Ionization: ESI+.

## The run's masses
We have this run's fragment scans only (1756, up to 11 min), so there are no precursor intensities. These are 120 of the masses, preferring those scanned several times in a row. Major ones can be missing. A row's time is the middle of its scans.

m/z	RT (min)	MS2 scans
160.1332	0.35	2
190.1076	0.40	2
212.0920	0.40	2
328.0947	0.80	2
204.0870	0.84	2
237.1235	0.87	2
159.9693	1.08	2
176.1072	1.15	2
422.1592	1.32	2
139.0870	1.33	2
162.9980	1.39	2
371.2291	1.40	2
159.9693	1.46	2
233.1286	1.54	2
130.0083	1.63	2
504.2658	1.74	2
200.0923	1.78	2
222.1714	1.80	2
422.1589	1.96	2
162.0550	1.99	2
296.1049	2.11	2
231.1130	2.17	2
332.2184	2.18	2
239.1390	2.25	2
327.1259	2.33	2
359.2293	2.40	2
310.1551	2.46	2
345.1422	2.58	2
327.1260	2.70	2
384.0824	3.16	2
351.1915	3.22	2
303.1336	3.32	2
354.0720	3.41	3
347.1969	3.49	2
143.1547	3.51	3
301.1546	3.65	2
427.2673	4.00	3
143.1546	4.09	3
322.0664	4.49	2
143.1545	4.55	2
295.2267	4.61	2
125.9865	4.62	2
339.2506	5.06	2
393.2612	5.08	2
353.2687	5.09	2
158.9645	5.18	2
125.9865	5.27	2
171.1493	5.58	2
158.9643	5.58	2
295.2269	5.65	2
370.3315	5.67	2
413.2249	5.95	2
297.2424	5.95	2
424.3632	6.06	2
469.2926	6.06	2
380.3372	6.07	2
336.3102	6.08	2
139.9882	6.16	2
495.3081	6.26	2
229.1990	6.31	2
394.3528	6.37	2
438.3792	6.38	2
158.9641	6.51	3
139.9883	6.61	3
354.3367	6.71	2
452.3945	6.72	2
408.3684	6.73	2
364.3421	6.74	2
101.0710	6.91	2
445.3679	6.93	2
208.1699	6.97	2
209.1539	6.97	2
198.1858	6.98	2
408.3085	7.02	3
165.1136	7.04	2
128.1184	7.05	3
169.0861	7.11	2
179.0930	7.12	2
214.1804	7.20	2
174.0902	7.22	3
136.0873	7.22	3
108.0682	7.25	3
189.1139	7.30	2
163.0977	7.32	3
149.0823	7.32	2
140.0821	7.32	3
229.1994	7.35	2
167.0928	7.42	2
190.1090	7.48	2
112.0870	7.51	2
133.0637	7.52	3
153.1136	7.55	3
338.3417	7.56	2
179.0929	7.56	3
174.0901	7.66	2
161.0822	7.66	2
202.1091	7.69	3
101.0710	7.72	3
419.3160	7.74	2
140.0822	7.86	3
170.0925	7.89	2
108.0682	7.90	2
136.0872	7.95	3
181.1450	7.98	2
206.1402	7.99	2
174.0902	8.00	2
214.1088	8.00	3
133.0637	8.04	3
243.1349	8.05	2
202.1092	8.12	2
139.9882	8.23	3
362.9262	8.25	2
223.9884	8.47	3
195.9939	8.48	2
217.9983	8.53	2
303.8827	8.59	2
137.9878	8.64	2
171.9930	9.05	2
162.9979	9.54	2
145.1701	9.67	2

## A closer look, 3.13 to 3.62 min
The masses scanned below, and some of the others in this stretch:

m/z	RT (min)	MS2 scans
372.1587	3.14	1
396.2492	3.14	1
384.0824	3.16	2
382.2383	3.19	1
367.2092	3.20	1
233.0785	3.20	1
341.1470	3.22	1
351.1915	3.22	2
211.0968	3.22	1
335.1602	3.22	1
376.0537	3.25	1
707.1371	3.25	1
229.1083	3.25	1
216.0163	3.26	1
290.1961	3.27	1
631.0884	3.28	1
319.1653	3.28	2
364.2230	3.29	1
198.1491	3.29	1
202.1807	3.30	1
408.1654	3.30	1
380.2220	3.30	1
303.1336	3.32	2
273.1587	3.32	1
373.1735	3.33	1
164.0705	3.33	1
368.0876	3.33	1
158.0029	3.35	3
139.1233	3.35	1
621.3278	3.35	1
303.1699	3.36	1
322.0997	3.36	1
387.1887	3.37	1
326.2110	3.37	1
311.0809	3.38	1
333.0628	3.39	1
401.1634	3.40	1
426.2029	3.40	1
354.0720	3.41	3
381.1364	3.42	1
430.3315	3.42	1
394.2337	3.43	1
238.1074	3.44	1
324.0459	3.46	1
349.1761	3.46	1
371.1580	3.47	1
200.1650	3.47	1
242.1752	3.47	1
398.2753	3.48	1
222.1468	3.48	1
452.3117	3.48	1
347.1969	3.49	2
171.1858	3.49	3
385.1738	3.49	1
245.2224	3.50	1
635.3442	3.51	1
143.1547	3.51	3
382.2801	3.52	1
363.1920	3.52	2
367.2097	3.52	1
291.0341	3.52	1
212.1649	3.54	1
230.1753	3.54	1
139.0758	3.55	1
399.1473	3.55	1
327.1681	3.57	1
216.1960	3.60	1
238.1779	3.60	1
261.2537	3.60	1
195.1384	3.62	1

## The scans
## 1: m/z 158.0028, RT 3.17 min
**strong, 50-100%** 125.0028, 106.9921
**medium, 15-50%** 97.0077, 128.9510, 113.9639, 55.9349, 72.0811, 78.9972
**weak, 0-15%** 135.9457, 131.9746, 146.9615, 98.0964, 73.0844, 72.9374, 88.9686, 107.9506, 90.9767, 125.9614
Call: No confident formula. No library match.

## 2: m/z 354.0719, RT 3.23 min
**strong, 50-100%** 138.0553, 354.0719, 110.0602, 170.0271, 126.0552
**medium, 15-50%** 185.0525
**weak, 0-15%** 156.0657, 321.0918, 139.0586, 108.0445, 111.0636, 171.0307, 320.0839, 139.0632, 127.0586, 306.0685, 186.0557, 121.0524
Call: C15H13F2N3O3S, [M+H]+: 4'-O-Demethyl pantoprazole sulfide or an isomer (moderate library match). c1c[nH]c(CSc2nc3ccc(OC(F)F)cc3[nH]2)c(OC)c1=O.
Peak formulas, by exact mass:
  354.0719 = C15H14F2N3O3S+ (precursor)
  320.0839 = C15H12F2N3O3+
  306.0685 = C14H10F2N3O3+
  185.0525 = C8H7F2N2O+
  170.0271 = C7H8NO2S+
  126.0552 = C6H8NO2+
  110.0602 = C6H8NO+
  108.0445 = C6H6NO+

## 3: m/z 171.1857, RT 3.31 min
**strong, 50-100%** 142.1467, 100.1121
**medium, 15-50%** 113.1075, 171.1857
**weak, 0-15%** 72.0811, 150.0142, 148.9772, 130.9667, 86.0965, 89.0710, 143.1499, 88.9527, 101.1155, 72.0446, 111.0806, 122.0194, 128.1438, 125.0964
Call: Likely formula C10H22N2 ([M+H]+, ion C10H23N2+).
Peak formulas, by exact mass:
  171.1857 = C10H23N2+ (precursor)
  128.1438 = C8H18N+
  113.1075 = C6H13N2+
  100.1121 = C6H14N+
  86.0965 = C5H12N+
  72.0811 = C4H10N+
Chance of each structure for C10H22N2 [M+H]+:
  N,N,N',N'-tetraethylethene-1,2-diamine, CCN(C=CN(CC)CC)CC, p=15%
  other, p=85%

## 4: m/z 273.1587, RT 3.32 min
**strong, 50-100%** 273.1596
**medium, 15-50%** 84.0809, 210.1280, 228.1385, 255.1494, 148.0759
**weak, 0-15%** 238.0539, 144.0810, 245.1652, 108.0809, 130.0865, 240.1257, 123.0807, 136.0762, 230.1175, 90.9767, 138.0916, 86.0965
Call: Precursor loses H2O to 255.1494, CO to 245.1652, CH3NO to 228.1385. Fragments with one fitting formula: 144.0810 C10H10N+, 138.0916 C8H12NO+, 136.0762 C8H10NO+, 130.0865 C6H12NO2+, 123.0807 C8H11O+, 108.0809 C7H10N+, 86.0965 C5H12N+, 84.0809 C5H10N+. No confident formula. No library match.

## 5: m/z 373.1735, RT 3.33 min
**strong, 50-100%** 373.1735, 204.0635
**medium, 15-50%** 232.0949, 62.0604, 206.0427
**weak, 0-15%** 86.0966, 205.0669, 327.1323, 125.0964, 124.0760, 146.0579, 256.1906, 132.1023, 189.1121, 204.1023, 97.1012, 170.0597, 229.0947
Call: Fragments with one fitting formula: 125.0964 C8H13O+, 124.0760 C7H10NO+, 86.0966 C5H12N+, 62.0604 C2H8NO+. Ranked ion formulas (unconfirmed): C18H26N2NaO5+ 0.11. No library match.

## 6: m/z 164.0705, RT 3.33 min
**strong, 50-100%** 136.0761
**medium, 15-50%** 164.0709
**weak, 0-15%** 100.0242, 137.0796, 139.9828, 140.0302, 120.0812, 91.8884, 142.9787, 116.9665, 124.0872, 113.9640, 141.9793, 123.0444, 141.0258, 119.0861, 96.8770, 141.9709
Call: [M+H-H2O]+ of C9H11NO3; best candidate, uncertain: Tyrosine, NC(Cc1ccc(O)cc1)C(=O)O. A better scan would help confirm this.
Peak formulas, by exact mass:
  164.0709 = C9H10NO2+ (precursor)
  136.0761 = C8H10NO+
  120.0812 = C8H10N+
Chance of each structure for C9H11NO3 [M+H-H2O]+:
  Tyrosine, NC(Cc1ccc(O)cc1)C(=O)O, p=62%
  other, p=38%

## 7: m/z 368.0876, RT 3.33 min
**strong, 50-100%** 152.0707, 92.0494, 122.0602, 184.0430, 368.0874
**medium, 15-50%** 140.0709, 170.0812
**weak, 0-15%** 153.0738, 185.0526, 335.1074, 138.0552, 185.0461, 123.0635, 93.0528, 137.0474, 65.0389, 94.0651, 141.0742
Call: [M+H]+ of Pantoprazole sulfide (C16H15F2N3O3S); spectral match. n1c(SCc2nccc(OC)c2OC)[nH]c2ccc(OC(F)F)cc12 No standard was run, so an isomer is possible.
Peak formulas, by exact mass:
  368.0874 = C16H16F2N3O3S+ (precursor)
  185.0526 = C8H7F2N2O+
  184.0430 = C8H10NO2S+
  152.0707 = C8H10NO2+
  138.0552 = C7H8NO2+
  122.0602 = C7H8NO+
  94.0651 = C6H8N+
  92.0494 = C6H6N+

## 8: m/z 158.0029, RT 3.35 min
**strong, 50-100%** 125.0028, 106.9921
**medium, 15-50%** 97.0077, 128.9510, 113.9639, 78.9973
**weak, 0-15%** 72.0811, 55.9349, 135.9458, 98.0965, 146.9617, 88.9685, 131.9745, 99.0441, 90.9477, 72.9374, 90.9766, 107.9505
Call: No confident formula. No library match.

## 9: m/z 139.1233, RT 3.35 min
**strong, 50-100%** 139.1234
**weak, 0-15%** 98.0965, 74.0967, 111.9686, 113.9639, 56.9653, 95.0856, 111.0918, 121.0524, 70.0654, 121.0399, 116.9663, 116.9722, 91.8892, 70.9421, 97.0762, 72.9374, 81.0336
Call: Tentative composition C8H15N2+. The call may need more than this one scan.

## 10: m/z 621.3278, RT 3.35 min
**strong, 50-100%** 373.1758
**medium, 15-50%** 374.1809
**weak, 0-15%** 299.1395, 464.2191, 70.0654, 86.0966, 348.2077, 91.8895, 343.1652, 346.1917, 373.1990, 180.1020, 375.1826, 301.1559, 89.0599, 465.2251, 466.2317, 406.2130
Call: Tentative composition C34H45N4O7+.
Peak formulas, by exact mass:
  464.2191 = C26H30N3O5+
  406.2130 = C24H28N3O3+
  373.1758 = C20H25N2O5+
  348.2077 = C22H26N3O+
  346.1917 = C22H24N3O+
  343.1652 = C19H23N2O4+
  301.1559 = C17H21N2O3+
  299.1395 = C17H19N2O3+
  180.1020 = C10H14NO2+
  86.0966 = C5H12N+
  70.0654 = C4H8N+

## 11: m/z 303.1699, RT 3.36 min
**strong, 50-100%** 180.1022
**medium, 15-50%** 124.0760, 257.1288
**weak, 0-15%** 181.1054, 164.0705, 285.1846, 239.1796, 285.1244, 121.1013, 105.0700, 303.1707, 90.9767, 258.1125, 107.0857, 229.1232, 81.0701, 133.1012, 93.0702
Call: Ion formula C17H23N2O3+; adduct and structure open. A better scan would help confirm this.
Peak formulas, by exact mass:
  303.1707 = C17H23N2O3+ (precursor)
  257.1288 = C15H17N2O2+
  180.1022 = C10H14NO2+
  164.0705 = C9H10NO2+
  124.0760 = C7H10NO+
  121.1013 = C9H13+
  105.0700 = C8H9+

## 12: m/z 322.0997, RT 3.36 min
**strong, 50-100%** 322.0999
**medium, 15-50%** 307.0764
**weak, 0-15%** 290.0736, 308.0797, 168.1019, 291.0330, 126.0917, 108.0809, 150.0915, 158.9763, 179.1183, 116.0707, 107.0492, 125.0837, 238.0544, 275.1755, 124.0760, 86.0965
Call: Precursor loses CH4O to 290.0736. Fragments with one fitting formula: 126.0917 C7H12NO+, 116.0707 C5H10NO2+, 108.0809 C7H10N+, 107.0492 C7H7O+. Ranked ion formulas (unconfirmed): C19H17NO2P+ 0.39. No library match.

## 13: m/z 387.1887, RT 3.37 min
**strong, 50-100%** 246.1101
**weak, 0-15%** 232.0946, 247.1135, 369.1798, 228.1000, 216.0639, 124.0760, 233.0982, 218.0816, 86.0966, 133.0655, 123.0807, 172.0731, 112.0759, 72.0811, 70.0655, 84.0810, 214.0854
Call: Tentative composition C19H28N2NaO5+. A better scan would help confirm this.
Peak formulas, by exact mass:
  369.1798 = C19H26N2NaO4+
  246.1101 = C12H17NNaO3+
  232.0946 = C11H15NNaO3+
  228.1000 = C12H15NNaO2+

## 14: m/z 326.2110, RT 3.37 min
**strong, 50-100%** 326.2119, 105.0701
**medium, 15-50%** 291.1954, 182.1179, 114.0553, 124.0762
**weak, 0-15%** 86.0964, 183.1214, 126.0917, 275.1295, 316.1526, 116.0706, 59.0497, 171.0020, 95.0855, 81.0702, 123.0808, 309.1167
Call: Likely formula C21H27NO2 ([M+H]+, ion C21H28NO2+). A better scan would help confirm this.
Peak formulas, by exact mass:
  326.2119 = C21H28NO2+ (precursor)
  182.1179 = C10H16NO2+
  126.0917 = C7H12NO+
  124.0762 = C7H10NO+
  123.0808 = C8H11O+
  116.0706 = C5H10NO2+
  114.0553 = C5H8NO2+
  105.0701 = C8H9+
  95.0855 = C7H11+
  86.0964 = C5H12N+
  81.0702 = C6H9+
  59.0497 = C3H7O+

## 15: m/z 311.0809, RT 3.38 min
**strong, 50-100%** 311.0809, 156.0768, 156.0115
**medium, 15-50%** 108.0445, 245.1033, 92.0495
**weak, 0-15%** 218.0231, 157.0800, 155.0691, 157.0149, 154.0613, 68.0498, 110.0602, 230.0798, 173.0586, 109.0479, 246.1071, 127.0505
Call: [M+H]+, C12H14N4O4S, COc1cc(NS(=O)(=O)c2ccc(N)cc2)nc(OC)n1, Sulfadimethoxine [level 2] Could also be Sulfadoxine (COc1ncnc(NS(=O)(=O)c2ccc(N)cc2)c1OC).
Peak formulas, by exact mass:
  311.0809 = C12H15N4O4S+ (precursor)
  245.1033 = C12H13N4O2+
  218.0231 = C6H8N3O4S+
  156.0768 = C6H10N3O2+
  156.0115 = C6H6NO2S+
  154.0613 = C6H8N3O2+
  127.0505 = C5H7N2O2+
  110.0602 = C6H8NO+
  108.0445 = C6H6NO+
  92.0495 = C6H6N+

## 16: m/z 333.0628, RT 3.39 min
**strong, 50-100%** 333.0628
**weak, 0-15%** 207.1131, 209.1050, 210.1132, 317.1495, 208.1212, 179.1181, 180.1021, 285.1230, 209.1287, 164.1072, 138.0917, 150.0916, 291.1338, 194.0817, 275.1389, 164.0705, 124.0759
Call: Elutes with scan 15, and together they fit one molecule, C12H14N4O4S, as [M+H]+ there and [M+Na]+ here. That would make the ion C12H14N4NaO4S+.

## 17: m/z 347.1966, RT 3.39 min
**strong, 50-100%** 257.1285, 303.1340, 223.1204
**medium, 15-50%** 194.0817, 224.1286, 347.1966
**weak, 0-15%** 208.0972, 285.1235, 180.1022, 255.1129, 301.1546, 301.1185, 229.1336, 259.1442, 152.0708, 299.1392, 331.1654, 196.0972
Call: Tentative composition C19H27N2O4+. Another ion of the same compound would help confirm this.
Peak formulas, by exact mass:
  347.1966 = C19H27N2O4+ (precursor)
  303.1340 = C16H19N2O4+
  301.1546 = C17H21N2O3+
  299.1392 = C17H19N2O3+
  285.1235 = C16H17N2O3+
  259.1442 = C15H19N2O2+
  257.1285 = C15H17N2O2+
  229.1336 = C14H17N2O+
  224.1286 = C12H18NO3+
  223.1204 = C12H17NO3+•
  208.0972 = C11H14NO3+
  194.0817 = C10H12NO3+
  180.1022 = C10H14NO2+
  152.0708 = C8H10NO2+

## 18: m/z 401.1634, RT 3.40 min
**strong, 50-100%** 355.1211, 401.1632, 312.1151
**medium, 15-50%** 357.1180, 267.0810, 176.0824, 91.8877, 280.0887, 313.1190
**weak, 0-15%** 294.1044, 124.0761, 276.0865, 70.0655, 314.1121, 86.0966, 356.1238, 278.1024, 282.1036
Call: Precursor loses C2H6O to 355.1211. Fragments with one fitting formula: 124.0761 C7H10NO+, 86.0966 C5H12N+, 70.0655 C4H8N+. No confident formula. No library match.

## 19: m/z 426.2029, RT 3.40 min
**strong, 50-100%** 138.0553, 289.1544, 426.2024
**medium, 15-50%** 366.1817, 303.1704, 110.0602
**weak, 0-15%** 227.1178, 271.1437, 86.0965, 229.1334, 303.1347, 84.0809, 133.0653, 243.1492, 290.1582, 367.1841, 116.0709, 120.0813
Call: Tentative composition C23H28N3O5+.
Peak formulas, by exact mass:
  426.2024 = C23H28N3O5+ (precursor)
  366.1817 = C21H24N3O3+
  303.1704 = C17H23N2O3+
  303.1347 = C16H19N2O4+
  289.1544 = C16H21N2O3+
  271.1437 = C16H19N2O2+
  243.1492 = C15H19N2O+
  229.1334 = C14H17N2O+
  227.1178 = C14H15N2O+
  138.0553 = C7H8NO2+
  133.0653 = C9H9O+
  120.0813 = C8H10N+
  116.0709 = C5H10NO2+
  110.0602 = C6H8NO+
  86.0965 = C5H12N+
  84.0809 = C5H10N+

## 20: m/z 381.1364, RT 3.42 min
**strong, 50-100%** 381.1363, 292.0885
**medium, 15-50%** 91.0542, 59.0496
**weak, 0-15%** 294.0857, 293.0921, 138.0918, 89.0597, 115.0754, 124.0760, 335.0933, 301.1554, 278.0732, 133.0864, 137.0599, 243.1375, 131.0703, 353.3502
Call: Tentative composition C22H22ClN2O2+. Another ion of the same compound would help confirm this.
Peak formulas, by exact mass:
  381.1363 = C22H22ClN2O2+ (precursor)
  292.0885 = C19H15ClN+
  278.0732 = C18H13ClN+
  243.1375 = C16H19O2+
  138.0918 = C8H12NO+
  137.0599 = C8H9O2+
  124.0760 = C7H10NO+
  115.0754 = C6H11O2+
  91.0542 = C7H7+
  59.0496 = C3H7O+

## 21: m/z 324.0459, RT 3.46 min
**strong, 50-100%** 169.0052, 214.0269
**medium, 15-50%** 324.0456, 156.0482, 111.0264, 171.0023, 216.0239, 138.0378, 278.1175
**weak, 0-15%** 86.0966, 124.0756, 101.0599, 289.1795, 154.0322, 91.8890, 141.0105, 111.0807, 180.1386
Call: Tentative composition C15H15ClNO3S+.
Peak formulas, by exact mass:
  324.0456 = C15H15ClNO3S+ (precursor)
  216.0239 = C9H11ClNOS+
  214.0269 = C9H9ClNO3+
  171.0023 = C8H8ClS+
  169.0052 = C8H6ClO2+
  156.0482 = C7H10NOS+
  154.0322 = C7H8NOS+
  141.0105 = C7H6ClO+
  138.0378 = C7H8NS+
  124.0756 = C7H10NO+
  111.0807 = C7H11O+
  111.0264 = C6H7S+
  101.0599 = C5H9O2+

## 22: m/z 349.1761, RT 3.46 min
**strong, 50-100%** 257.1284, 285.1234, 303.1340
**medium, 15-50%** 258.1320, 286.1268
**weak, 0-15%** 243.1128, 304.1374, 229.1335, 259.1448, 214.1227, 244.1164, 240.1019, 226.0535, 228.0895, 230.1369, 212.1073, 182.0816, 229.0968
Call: Likely formula C18H24N2O5 ([M+H]+, ion C18H25N2O5+).
Peak formulas, by exact mass:
  303.1340 = C16H19N2O4+
  285.1234 = C16H17N2O3+
  259.1448 = C15H19N2O2+
  257.1284 = C15H17N2O2+
  243.1128 = C14H15N2O2+
  229.1335 = C14H17N2O+

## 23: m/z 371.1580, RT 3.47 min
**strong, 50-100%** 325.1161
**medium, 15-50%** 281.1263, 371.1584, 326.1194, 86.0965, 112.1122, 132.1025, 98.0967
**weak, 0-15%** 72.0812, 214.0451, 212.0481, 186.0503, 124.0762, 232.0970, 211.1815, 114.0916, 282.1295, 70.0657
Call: Comes out with scan 22, and together they fit one molecule, C18H24N2O5, as [M+H]+ there and [M+Na]+ here. That would make the ion C18H24N2NaO5+.
Peak formulas, by exact mass:
  371.1584 = C18H24N2NaO5+ (precursor)
  325.1161 = C16H18N2NaO4+
  281.1263 = C15H18N2NaO2+
  232.0970 = C13H14NO3+
  132.1025 = C6H14NO2+
  124.0762 = C7H10NO+
  114.0916 = C6H12NO+
  112.1122 = C7H14N+
  98.0967 = C6H12N+
  86.0965 = C5H12N+
  72.0812 = C4H10N+
  70.0657 = C4H8N+

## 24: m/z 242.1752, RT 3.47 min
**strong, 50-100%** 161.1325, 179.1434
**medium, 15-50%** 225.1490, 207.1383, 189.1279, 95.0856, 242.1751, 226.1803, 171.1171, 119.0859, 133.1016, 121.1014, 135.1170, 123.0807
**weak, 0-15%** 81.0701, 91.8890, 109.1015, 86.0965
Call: Ion formula C13H24NO3+; adduct and structure open.
Peak formulas, by exact mass:
  242.1751 = C13H24NO3+ (precursor)
  225.1490 = C13H21O3+
  207.1383 = C13H19O2+
  189.1279 = C13H17O+
  179.1434 = C12H19O+
  171.1171 = C13H15+
  161.1325 = C12H17+
  135.1170 = C10H15+
  133.1016 = C10H13+
  123.0807 = C8H11O+
  121.1014 = C9H13+
  119.0859 = C9H11+
  109.1015 = C8H13+
  95.0856 = C7H11+
  86.0965 = C5H12N+
  81.0701 = C6H9+

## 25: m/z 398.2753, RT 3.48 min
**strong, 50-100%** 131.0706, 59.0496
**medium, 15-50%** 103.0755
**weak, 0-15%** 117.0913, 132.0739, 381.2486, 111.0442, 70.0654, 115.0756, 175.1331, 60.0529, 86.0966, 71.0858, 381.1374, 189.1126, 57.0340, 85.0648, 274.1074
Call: Likely formula C18H36O8 ([M+NH4]+, ion C18H40NO8+).
Peak formulas, by exact mass:
  131.0706 = C6H11O3+
  117.0913 = C6H13O2+
  103.0755 = C5H11O2+
  59.0496 = C3H7O+
Chance of each structure for C18H36O8 [M+NH4]+:
  CC(O)COC(C)COC(C)COC(C)COC(C)COC(C)C(=O)O (in silico), p=20%
  CC(O)COC(C)COC(C)COC(C)C(=O)OC(C)COC(C)CO, p=3%
  other, p=77%

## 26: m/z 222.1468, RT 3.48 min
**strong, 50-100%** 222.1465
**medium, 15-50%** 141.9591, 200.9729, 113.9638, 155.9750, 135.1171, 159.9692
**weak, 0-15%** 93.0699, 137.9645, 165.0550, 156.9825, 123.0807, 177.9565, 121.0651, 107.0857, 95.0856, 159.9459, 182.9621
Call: Likely inorganic or metal-containing ion. A better scan would help confirm this.

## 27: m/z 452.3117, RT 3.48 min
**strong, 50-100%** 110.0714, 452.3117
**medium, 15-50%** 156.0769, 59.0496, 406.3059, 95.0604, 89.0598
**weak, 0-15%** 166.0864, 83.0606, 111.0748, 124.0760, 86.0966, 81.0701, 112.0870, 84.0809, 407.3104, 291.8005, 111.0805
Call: Likely formula C24H41N3O5 ([M+H]+, ion C24H42N3O5+).
Peak formulas, by exact mass:
  452.3117 = C24H42N3O5+ (precursor)
  406.3059 = C23H40N3O3+
  166.0864 = C9H12NO2+
  156.0769 = C6H10N3O2+
  124.0760 = C7H10NO+
  112.0870 = C5H10N3+
  111.0805 = C7H11O+
  110.0714 = C5H8N3+
  95.0604 = C5H7N2+
  86.0966 = C5H12N+
  84.0809 = C5H10N+
  83.0606 = C4H7N2+
  81.0701 = C6H9+
  59.0496 = C3H7O+
Chance of each structure for C24H41N3O5 [M+H]+:
  O=C(O)CCCCCCCCCCCCCCCCC(=O)NC(Cc1cnc[nH]1)C(=O)O (in silico), p=11%
  other, p=89%

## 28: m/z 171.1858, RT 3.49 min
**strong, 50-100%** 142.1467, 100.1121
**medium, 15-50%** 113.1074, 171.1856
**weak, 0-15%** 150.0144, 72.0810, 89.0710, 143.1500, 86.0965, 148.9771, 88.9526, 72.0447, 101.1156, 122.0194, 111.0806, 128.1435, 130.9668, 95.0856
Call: Likely formula C10H22N2 ([M+H]+, ion C10H23N2+).
Peak formulas, by exact mass:
  171.1856 = C10H23N2+ (precursor)
  128.1435 = C8H18N+
  113.1074 = C6H13N2+
  100.1121 = C6H14N+
  86.0965 = C5H12N+
  72.0810 = C4H10N+
Chance of each structure for C10H22N2 [M+H]+:
  N,N,N',N'-tetraethylethene-1,2-diamine, CCN(C=CN(CC)CC)CC, p=15%
  other, p=85%

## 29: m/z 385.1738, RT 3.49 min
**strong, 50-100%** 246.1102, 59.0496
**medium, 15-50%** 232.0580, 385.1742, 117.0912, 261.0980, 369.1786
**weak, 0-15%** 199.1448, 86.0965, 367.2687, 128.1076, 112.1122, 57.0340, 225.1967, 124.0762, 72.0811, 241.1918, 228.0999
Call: Tentative composition C19H26N2NaO5+. Another ion of the same compound would help confirm this.
Peak formulas, by exact mass:
  385.1742 = C19H26N2NaO5+ (precursor)
  261.0980 = C12H16NNaO4+•
  246.1102 = C12H17NNaO3+
  232.0580 = C10H11NNaO4+
  228.0999 = C12H15NNaO2+
  199.1448 = C10H19N2O2+
  128.1076 = C7H14NO+
  124.0762 = C7H10NO+
  117.0912 = C6H13O2+
  112.1122 = C7H14N+
  86.0965 = C5H12N+
  72.0811 = C4H10N+
  59.0496 = C3H7O+
  57.0340 = C3H5O+

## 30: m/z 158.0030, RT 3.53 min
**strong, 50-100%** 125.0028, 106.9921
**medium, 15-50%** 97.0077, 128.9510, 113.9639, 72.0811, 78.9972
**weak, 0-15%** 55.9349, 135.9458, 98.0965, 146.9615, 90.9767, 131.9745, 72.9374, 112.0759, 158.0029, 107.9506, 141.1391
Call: No confident formula. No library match.

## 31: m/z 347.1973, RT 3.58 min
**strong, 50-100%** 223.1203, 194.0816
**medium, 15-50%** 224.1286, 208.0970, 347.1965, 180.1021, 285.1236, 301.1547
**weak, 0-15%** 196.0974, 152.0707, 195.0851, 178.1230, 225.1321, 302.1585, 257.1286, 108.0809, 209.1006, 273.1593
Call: Tentative composition C19H27N2O4+. A better scan would help confirm this.
Peak formulas, by exact mass:
  347.1965 = C19H27N2O4+ (precursor)
  301.1547 = C17H21N2O3+
  285.1236 = C16H17N2O3+
  257.1286 = C15H17N2O2+
  224.1286 = C12H18NO3+
  223.1203 = C12H17NO3+•
  208.0970 = C11H14NO3+
  196.0974 = C10H14NO3+
  194.0816 = C10H12NO3+
  180.1021 = C10H14NO2+
  178.1230 = C11H16NO+
  152.0707 = C8H10NO2+
  108.0809 = C7H10N+

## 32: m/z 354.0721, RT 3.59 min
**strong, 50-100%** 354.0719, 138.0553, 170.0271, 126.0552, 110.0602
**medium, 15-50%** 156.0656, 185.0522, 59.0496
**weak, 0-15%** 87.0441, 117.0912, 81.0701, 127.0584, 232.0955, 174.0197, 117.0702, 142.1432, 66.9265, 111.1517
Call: [M+H]+ of C15H13F2N3O3S; best candidate, uncertain: 4'-O-Demethyl pantoprazole sulfide, COc1c(CSc2nc3ccc(OC(F)F)cc3[nH]2)[nH]ccc1=O. Class: Benzimidazoles.
Peak formulas, by exact mass:
  354.0719 = C15H14F2N3O3S+ (precursor)
  170.0271 = C7H8NO2S+
  126.0552 = C6H8NO2+
  110.0602 = C6H8NO+
  87.0441 = C4H7O2+
  81.0701 = C6H9+
  59.0496 = C3H7O+
Chance of each structure for C15H13F2N3O3S [M+H]+:
  4'-O-Demethyl pantoprazole sulfide, COc1c(CSc2nc3ccc(OC(F)F)cc3[nH]2)[nH]ccc1=O, p=68%
  other, p=32%

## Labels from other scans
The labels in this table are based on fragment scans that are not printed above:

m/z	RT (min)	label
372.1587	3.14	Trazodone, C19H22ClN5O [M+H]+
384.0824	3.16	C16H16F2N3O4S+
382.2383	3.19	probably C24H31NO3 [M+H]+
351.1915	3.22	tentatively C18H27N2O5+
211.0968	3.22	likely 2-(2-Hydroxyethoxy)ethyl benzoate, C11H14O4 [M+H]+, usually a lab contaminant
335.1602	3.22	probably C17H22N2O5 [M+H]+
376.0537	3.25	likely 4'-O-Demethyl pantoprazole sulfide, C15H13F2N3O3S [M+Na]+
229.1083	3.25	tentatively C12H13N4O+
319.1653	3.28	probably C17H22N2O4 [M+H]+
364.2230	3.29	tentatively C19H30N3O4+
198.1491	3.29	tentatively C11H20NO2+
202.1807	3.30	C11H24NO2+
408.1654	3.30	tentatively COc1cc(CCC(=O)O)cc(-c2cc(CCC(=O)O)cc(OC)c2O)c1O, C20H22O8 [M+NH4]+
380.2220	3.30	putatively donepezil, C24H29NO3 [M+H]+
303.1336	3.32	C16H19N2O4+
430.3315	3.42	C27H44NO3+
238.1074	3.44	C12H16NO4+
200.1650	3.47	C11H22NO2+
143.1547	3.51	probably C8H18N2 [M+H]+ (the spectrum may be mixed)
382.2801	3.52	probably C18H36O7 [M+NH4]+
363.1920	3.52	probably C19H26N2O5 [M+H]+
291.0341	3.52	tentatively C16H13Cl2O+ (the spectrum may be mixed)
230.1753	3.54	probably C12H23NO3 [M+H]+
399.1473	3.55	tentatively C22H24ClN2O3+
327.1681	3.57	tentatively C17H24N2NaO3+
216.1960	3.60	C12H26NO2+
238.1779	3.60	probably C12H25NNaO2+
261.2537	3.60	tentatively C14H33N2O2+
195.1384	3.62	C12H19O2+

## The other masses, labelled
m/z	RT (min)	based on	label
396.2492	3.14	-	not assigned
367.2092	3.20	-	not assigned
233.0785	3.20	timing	probably [M+Na]+ of the molecule that gives 211.0968 (likely 2-(2-Hydroxyethoxy)ethyl benzoate), usually a lab contaminant
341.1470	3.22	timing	probably [M+Na]+ of the molecule that gives 319.1653 (C17H22N2O4)
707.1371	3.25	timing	probably [2M+H]+ of the molecule that gives 376.0537 (likely 4'-O-Demethyl pantoprazole sulfide)
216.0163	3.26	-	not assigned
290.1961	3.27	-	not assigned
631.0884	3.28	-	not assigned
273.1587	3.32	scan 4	not assigned
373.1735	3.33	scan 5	not assigned
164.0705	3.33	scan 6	tentatively Tyrosine, C9H11NO3 [M+H-H2O]+
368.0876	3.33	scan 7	putatively Pantoprazole sulfide, C16H15F2N3O3S [M+H]+
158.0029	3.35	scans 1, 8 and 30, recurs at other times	not assigned (perhaps background, or a peak's tail)
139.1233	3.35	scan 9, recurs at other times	tentatively C8H15N2+ (perhaps background, or a peak's tail)
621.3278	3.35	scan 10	tentatively C34H45N4O7+
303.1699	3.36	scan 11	probably C17H23N2O3+
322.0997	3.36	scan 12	not assigned
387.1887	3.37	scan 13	tentatively C19H28N2NaO5+
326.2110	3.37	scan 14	probably C21H27NO2 [M+H]+
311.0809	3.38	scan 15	putatively Sulfadimethoxine or an isomer, C12H14N4O4S [M+H]+, often an added standard
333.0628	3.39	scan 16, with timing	probably [M+Na]+ of the molecule that gives 311.0809 (putatively Sulfadimethoxine or an isomer), often an added standard
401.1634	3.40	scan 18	not assigned
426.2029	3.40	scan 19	tentatively C23H28N3O5+
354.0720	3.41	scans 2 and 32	tentatively 4'-O-Demethyl pantoprazole sulfide or an isomer, C15H13F2N3O3S [M+H]+
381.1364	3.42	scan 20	tentatively C22H22ClN2O2+
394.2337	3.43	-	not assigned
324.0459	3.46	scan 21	tentatively C15H15ClNO3S+
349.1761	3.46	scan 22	probably C18H24N2O5 [M+H]+
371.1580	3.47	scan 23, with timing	probably [M+Na]+ of the molecule that gives 349.1761 (C18H24N2O5)
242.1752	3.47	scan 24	C13H24NO3+
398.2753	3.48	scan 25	probably C18H36O8 [M+NH4]+
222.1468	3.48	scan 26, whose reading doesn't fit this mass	not assigned
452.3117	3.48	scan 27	probably C24H41N3O5 [M+H]+
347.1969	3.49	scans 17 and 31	tentatively C19H27N2O4+
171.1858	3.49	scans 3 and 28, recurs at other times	probably C10H22N2 [M+H]+ (perhaps background, or a peak's tail)
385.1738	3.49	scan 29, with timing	probably [M+Na]+ of the molecule that gives 363.1920 (C19H26N2O5)
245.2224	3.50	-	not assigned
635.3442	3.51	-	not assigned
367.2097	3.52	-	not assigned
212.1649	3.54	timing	probably [M+H-H2O]+ of the molecule that gives 230.1753 (C12H23NO3)
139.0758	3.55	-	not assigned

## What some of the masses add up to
- At 3.22 min, 2 masses probably come from one molecule, likely 2-(2-Hydroxyethoxy)ethyl benzoate (C11H14O4), usually a lab contaminant: 211.0968 [M+H]+ and 233.0785 [M+Na]+.
- At 3.25 min, 2 masses probably come from one molecule, likely 4'-O-Demethyl pantoprazole sulfide (C15H13F2N3O3S): 376.0537 [M+Na]+ and 707.1371 [2M+H]+.
- At 3.28 min, 2 masses probably come from one molecule, C17H22N2O4: 319.1653 [M+H]+ and 341.1470 [M+Na]+.
- At 3.38 min, 2 masses probably come from one molecule, putatively Sulfadimethoxine or an isomer (C12H14N4O4S), often an added standard: 311.0809 [M+H]+ and 333.0628 [M+Na]+.
- At 3.46 min, 2 masses probably come from one molecule, C18H24N2O5: 349.1761 [M+H]+ and 371.1580 [M+Na]+.
- At 3.52 min, 2 masses probably come from one molecule, C19H26N2O5: 363.1920 [M+H]+ and 385.1738 [M+Na]+.
- At 3.54 min, 2 masses probably come from one molecule, C12H23NO3: 230.1753 [M+H]+ and 212.1649 [M+H-H2O]+.